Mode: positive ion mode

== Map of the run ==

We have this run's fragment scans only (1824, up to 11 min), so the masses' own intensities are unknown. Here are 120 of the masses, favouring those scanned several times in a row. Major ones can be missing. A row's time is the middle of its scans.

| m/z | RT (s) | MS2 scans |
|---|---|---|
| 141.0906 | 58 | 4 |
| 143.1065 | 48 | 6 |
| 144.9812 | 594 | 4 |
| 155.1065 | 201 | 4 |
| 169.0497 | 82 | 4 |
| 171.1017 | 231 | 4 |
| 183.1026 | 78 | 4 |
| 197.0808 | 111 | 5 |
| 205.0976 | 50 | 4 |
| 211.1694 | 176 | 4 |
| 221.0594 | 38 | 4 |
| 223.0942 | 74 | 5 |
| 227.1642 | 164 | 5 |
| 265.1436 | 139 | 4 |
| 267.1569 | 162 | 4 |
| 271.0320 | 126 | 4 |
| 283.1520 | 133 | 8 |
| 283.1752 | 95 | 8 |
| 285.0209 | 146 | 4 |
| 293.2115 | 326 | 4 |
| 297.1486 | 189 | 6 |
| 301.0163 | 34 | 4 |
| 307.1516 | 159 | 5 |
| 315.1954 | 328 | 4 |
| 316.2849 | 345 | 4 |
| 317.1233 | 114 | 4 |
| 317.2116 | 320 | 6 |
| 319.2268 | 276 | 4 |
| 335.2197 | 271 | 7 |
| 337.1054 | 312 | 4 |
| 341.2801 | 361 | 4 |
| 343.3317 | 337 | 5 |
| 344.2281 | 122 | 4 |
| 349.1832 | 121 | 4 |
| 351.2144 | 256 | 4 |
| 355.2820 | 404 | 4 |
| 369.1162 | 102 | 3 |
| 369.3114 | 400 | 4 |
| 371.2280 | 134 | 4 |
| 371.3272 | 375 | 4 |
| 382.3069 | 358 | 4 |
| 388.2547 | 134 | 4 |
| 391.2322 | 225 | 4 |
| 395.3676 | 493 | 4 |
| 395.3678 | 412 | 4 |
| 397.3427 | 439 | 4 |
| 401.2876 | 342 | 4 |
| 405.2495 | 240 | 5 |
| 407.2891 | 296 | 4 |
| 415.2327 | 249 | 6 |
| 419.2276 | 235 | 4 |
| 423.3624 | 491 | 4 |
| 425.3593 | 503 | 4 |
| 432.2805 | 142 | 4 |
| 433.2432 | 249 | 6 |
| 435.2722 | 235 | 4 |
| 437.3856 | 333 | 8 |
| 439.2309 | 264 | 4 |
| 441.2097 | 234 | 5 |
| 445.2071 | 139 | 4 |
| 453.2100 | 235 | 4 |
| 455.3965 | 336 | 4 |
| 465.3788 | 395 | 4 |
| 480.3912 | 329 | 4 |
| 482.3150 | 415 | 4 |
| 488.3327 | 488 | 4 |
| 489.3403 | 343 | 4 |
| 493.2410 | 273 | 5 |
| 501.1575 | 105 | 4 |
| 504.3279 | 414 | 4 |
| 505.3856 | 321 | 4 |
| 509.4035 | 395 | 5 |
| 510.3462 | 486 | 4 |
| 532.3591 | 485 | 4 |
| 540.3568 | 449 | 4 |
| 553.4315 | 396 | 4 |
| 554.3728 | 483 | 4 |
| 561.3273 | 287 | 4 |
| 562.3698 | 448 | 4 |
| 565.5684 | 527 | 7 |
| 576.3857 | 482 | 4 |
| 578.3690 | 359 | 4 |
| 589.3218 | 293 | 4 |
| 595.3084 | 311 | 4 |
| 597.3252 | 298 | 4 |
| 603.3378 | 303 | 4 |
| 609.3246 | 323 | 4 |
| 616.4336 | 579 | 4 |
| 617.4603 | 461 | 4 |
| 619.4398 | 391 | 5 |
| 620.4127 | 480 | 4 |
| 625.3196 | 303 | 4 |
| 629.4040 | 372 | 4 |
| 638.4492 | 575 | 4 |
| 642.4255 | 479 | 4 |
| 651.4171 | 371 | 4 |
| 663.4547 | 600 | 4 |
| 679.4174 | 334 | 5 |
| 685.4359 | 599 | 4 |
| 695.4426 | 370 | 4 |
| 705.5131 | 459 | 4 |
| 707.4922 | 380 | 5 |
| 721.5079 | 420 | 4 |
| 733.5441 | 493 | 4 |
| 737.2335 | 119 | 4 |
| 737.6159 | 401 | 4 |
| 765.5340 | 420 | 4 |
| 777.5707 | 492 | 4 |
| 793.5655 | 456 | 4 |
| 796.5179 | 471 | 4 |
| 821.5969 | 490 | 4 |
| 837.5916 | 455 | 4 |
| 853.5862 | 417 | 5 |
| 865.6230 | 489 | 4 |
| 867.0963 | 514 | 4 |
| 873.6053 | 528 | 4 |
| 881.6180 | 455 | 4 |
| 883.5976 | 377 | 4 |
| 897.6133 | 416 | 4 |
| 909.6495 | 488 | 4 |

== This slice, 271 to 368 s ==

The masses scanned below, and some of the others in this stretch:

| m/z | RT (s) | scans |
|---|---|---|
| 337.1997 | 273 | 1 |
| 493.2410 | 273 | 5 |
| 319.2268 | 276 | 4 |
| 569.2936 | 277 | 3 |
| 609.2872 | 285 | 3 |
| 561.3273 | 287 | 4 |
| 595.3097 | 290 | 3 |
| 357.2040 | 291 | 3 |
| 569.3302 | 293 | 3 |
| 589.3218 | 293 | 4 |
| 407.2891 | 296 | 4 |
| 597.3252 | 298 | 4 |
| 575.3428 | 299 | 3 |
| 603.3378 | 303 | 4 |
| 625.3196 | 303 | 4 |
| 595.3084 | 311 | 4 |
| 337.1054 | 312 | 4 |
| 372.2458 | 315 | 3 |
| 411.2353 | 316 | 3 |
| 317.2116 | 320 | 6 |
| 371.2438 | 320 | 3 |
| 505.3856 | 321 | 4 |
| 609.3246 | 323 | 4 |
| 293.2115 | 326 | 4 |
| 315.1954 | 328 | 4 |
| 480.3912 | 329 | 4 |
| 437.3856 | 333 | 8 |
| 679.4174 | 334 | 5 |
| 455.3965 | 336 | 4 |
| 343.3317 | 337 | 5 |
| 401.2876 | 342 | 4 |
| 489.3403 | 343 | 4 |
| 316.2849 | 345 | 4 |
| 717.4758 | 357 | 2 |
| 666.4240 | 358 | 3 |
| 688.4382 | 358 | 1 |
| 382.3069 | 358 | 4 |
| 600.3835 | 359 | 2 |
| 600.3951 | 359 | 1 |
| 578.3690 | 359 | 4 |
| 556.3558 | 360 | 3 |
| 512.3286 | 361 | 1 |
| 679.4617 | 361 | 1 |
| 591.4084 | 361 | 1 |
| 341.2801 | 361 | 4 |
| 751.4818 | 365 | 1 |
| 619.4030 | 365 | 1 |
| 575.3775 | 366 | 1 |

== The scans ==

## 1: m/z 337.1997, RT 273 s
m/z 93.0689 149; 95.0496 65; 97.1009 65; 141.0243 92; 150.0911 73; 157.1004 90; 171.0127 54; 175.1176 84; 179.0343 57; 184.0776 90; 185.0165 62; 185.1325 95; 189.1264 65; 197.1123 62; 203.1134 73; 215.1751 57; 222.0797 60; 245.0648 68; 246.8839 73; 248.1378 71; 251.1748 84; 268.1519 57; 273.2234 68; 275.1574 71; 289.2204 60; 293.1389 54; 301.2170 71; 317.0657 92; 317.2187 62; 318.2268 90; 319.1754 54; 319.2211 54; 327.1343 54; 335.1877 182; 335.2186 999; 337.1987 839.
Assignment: Fragments with one fitting formula: 157.1004 C12H13+, 150.0911 C9H12NO+, 97.1009 C7H13+, 95.0496 C6H7O+.

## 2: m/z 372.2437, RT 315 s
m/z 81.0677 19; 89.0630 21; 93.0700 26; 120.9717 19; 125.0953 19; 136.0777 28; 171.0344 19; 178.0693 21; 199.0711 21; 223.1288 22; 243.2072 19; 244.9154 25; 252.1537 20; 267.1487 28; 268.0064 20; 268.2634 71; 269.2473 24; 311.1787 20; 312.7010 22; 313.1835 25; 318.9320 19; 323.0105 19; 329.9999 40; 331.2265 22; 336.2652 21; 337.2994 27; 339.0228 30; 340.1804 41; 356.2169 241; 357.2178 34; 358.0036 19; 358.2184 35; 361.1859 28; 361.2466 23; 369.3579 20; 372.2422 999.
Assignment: Best ion formula, uncertain: C25H30N3+.

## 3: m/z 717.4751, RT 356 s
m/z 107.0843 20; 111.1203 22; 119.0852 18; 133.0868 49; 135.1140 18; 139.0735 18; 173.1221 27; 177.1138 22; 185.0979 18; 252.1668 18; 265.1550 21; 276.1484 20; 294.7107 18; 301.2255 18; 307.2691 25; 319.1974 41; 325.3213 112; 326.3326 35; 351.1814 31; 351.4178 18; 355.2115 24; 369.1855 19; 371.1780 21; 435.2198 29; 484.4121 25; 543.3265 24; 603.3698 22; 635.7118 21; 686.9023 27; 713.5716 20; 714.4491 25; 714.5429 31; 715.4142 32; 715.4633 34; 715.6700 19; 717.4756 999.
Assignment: Fragments with one fitting formula: 119.0852 C9H11+.

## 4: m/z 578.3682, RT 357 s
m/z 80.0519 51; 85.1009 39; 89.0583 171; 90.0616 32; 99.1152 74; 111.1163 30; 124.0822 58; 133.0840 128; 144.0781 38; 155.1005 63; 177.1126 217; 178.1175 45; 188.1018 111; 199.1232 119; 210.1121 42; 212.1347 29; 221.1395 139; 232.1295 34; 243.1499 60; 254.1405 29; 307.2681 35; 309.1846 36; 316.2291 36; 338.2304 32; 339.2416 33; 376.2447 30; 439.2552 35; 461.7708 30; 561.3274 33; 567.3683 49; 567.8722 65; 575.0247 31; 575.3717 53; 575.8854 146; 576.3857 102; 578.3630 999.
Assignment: Fragments with one fitting formula: 111.1163 C8H15+, 85.1009 C6H13+.

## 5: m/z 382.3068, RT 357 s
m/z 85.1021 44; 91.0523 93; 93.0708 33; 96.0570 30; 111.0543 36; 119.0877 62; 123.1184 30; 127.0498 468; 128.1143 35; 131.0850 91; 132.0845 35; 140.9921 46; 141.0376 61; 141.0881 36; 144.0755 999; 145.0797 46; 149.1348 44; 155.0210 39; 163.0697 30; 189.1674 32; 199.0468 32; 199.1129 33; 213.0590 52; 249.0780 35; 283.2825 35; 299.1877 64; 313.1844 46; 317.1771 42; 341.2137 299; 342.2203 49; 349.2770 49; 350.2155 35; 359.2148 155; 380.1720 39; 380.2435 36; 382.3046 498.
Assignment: Best ion formula, uncertain: C21H40N3O3+.

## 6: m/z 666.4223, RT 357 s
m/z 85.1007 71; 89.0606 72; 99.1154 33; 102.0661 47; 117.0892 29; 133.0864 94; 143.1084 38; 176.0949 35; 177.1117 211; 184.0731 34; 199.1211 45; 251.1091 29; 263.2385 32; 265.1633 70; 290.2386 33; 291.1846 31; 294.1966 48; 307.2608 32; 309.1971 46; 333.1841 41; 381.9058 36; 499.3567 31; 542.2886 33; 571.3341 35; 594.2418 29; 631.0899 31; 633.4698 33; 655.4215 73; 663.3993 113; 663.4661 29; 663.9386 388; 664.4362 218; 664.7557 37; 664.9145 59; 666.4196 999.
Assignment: Fragments with one fitting formula: 133.0864 C6H13O3+, 102.0661 C3H8N3O+, 85.1007 C6H13+.

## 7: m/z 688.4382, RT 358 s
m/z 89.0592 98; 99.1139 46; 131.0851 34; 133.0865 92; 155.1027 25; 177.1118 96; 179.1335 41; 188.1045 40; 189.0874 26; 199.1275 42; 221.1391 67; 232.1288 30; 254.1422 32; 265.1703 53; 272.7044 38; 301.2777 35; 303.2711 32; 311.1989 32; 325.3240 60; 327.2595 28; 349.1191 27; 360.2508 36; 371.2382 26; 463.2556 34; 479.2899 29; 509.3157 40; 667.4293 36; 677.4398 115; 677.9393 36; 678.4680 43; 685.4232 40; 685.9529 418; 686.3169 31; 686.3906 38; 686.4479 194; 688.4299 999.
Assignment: Fragments with one fitting formula: 131.0851 C10H11+, 89.0592 C4H9O2+.

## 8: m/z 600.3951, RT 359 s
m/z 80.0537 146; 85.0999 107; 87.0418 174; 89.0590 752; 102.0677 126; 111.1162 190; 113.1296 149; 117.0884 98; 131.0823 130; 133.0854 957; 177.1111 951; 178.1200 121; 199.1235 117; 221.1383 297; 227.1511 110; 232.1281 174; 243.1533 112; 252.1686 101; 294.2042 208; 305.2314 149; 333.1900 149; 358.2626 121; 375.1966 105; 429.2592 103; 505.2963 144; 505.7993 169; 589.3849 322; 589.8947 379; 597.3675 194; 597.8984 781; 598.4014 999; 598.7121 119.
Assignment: Fragments with one fitting formula: 111.1162 C8H15+, 89.0590 C4H9O2+.

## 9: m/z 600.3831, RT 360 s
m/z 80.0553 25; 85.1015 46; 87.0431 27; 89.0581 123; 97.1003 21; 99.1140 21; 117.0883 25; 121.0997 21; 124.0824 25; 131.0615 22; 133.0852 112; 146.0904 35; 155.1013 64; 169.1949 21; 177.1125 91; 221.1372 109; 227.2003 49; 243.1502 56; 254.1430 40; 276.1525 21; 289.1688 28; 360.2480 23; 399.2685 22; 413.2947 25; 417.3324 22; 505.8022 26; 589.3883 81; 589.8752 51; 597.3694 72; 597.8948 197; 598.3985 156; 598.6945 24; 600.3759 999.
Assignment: Fragments with one fitting formula: 169.1949 C12H25+, 97.1003 C7H13+, 85.1015 C6H13+.

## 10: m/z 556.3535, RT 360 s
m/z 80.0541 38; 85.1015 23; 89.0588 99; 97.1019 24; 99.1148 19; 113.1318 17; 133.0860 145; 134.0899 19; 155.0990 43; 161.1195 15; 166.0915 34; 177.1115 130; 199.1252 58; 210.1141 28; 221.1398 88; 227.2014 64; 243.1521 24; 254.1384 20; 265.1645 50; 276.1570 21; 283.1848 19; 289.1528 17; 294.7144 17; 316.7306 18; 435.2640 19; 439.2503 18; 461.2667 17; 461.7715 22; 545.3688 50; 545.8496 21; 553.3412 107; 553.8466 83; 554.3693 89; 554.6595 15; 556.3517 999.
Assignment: Fragments with one fitting formula: 133.0860 C6H13O3+, 113.1318 C8H17+, 89.0588 C4H9O2+, 85.1015 C6H13+.

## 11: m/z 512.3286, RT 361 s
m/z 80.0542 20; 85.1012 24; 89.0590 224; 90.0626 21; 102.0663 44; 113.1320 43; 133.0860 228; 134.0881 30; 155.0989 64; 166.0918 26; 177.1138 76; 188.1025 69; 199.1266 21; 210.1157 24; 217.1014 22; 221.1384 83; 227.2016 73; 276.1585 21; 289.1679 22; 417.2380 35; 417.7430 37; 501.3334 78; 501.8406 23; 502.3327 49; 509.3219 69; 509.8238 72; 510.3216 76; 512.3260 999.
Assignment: Fragments with one fitting formula: 133.0860 C6H13O3+, 113.1320 C8H17+, 89.0590 C4H9O2+, 85.1012 C6H13+.

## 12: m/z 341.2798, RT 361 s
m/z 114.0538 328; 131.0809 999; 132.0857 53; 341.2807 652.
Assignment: Ion C19H37N2O3+, likely [M+H]+ of C19H36N2O3; structure open. A better scan would help confirm this. Estimated probability 0.75.
Assigned peaks: 114.0538 C5H8NO2+ | 131.0809 C5H11N2O2+ | 341.2807 C19H37N2O3+ precursor

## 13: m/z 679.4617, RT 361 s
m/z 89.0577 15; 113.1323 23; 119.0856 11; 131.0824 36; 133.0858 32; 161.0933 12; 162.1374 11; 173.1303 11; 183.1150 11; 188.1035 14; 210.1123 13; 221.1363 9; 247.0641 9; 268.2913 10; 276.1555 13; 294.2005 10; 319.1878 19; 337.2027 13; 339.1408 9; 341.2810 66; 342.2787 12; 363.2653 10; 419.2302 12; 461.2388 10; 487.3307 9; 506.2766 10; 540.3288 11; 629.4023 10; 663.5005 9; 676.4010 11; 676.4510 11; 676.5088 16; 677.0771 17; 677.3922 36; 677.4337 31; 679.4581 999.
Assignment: Best ion formula, uncertain: C33H68NaO12+. Another ion of the same compound would help confirm this.

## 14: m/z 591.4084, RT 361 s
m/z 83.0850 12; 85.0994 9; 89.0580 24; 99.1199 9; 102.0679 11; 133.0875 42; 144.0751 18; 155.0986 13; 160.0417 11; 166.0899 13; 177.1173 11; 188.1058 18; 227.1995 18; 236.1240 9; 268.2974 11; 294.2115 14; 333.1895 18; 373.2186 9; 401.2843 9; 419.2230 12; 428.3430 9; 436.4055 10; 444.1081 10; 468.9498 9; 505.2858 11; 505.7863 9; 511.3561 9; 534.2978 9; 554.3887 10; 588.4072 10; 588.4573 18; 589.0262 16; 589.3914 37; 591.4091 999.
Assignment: Best ion formula, uncertain: C29H60NaO10+. Another ion of the same compound would help confirm this.

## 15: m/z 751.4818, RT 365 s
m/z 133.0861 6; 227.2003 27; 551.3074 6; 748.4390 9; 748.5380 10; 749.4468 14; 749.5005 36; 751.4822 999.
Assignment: Best ion formula, uncertain: C36H72NaO14+.

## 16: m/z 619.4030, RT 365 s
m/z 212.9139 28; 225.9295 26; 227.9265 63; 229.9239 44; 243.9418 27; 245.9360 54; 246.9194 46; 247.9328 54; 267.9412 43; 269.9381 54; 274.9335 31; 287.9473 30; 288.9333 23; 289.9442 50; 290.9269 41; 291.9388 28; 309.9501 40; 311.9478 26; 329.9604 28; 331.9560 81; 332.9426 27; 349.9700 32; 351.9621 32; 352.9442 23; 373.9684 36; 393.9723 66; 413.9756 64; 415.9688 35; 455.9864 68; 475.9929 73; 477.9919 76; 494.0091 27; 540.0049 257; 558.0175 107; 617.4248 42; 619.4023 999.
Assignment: Best ion formula, uncertain: C30H60NaO11+. A better scan would help confirm this.

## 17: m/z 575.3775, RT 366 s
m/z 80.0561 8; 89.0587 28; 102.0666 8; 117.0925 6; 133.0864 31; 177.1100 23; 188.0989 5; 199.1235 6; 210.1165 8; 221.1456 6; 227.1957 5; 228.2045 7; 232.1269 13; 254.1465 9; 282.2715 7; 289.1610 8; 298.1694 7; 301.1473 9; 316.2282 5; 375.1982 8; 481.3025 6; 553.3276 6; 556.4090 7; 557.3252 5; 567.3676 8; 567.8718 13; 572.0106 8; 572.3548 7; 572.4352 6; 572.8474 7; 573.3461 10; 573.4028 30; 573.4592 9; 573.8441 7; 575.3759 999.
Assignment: Best ion formula, uncertain: C28H56NaO10+. A better scan would help confirm this.

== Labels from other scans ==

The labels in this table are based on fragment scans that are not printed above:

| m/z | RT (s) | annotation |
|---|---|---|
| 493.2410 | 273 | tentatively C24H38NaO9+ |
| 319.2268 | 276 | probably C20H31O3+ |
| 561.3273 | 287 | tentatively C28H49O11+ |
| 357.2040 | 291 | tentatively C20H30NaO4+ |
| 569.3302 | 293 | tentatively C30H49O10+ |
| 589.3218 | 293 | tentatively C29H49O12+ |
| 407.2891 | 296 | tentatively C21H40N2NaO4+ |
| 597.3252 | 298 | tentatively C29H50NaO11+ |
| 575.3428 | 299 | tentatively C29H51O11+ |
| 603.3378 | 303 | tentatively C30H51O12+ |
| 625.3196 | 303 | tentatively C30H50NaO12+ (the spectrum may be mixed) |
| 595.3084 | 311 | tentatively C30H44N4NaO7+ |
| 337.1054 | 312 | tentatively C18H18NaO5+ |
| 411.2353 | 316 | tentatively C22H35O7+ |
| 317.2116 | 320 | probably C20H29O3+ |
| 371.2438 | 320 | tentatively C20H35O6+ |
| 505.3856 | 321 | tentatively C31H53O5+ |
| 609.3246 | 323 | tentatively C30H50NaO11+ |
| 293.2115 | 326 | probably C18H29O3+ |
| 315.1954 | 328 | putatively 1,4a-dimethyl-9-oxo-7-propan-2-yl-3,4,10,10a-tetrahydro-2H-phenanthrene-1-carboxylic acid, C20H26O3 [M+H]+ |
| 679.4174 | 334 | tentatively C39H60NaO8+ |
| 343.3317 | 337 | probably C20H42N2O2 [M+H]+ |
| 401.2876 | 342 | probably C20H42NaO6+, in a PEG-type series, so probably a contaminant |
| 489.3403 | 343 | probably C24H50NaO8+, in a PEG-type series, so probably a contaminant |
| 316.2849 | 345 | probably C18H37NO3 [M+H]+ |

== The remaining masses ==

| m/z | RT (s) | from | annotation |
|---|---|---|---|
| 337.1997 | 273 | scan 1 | not assigned |
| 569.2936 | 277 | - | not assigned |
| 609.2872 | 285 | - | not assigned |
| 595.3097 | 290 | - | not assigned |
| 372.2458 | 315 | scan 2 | tentatively C25H30N3+ |
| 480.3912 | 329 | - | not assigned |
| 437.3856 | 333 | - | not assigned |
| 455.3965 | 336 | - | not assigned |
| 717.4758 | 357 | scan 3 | not assigned |
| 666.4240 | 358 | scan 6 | not assigned |
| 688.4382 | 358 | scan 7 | not assigned |
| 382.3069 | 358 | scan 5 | tentatively C21H40N3O3+ |
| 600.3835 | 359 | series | likely a PEG-type polymer or detergent, one of a series 44.026 Da apart in neutral mass |
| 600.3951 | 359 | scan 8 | not assigned |
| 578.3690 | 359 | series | likely a PEG-type polymer or detergent, one of a series 44.026 Da apart in neutral mass |
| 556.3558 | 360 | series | likely a PEG-type polymer or detergent, one of a series 44.026 Da apart in neutral mass |
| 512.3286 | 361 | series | likely a PEG-type polymer or detergent, one of a series 44.026 Da apart in neutral mass |
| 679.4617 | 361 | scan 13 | tentatively C33H68NaO12+ |
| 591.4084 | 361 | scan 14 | tentatively C29H60NaO10+ |
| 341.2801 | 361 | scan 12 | probably C19H36N2O3 [M+H]+ |
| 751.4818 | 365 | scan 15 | tentatively C36H72NaO14+ |
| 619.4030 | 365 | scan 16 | tentatively C30H60NaO11+ |
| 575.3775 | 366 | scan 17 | tentatively C28H56NaO10+ |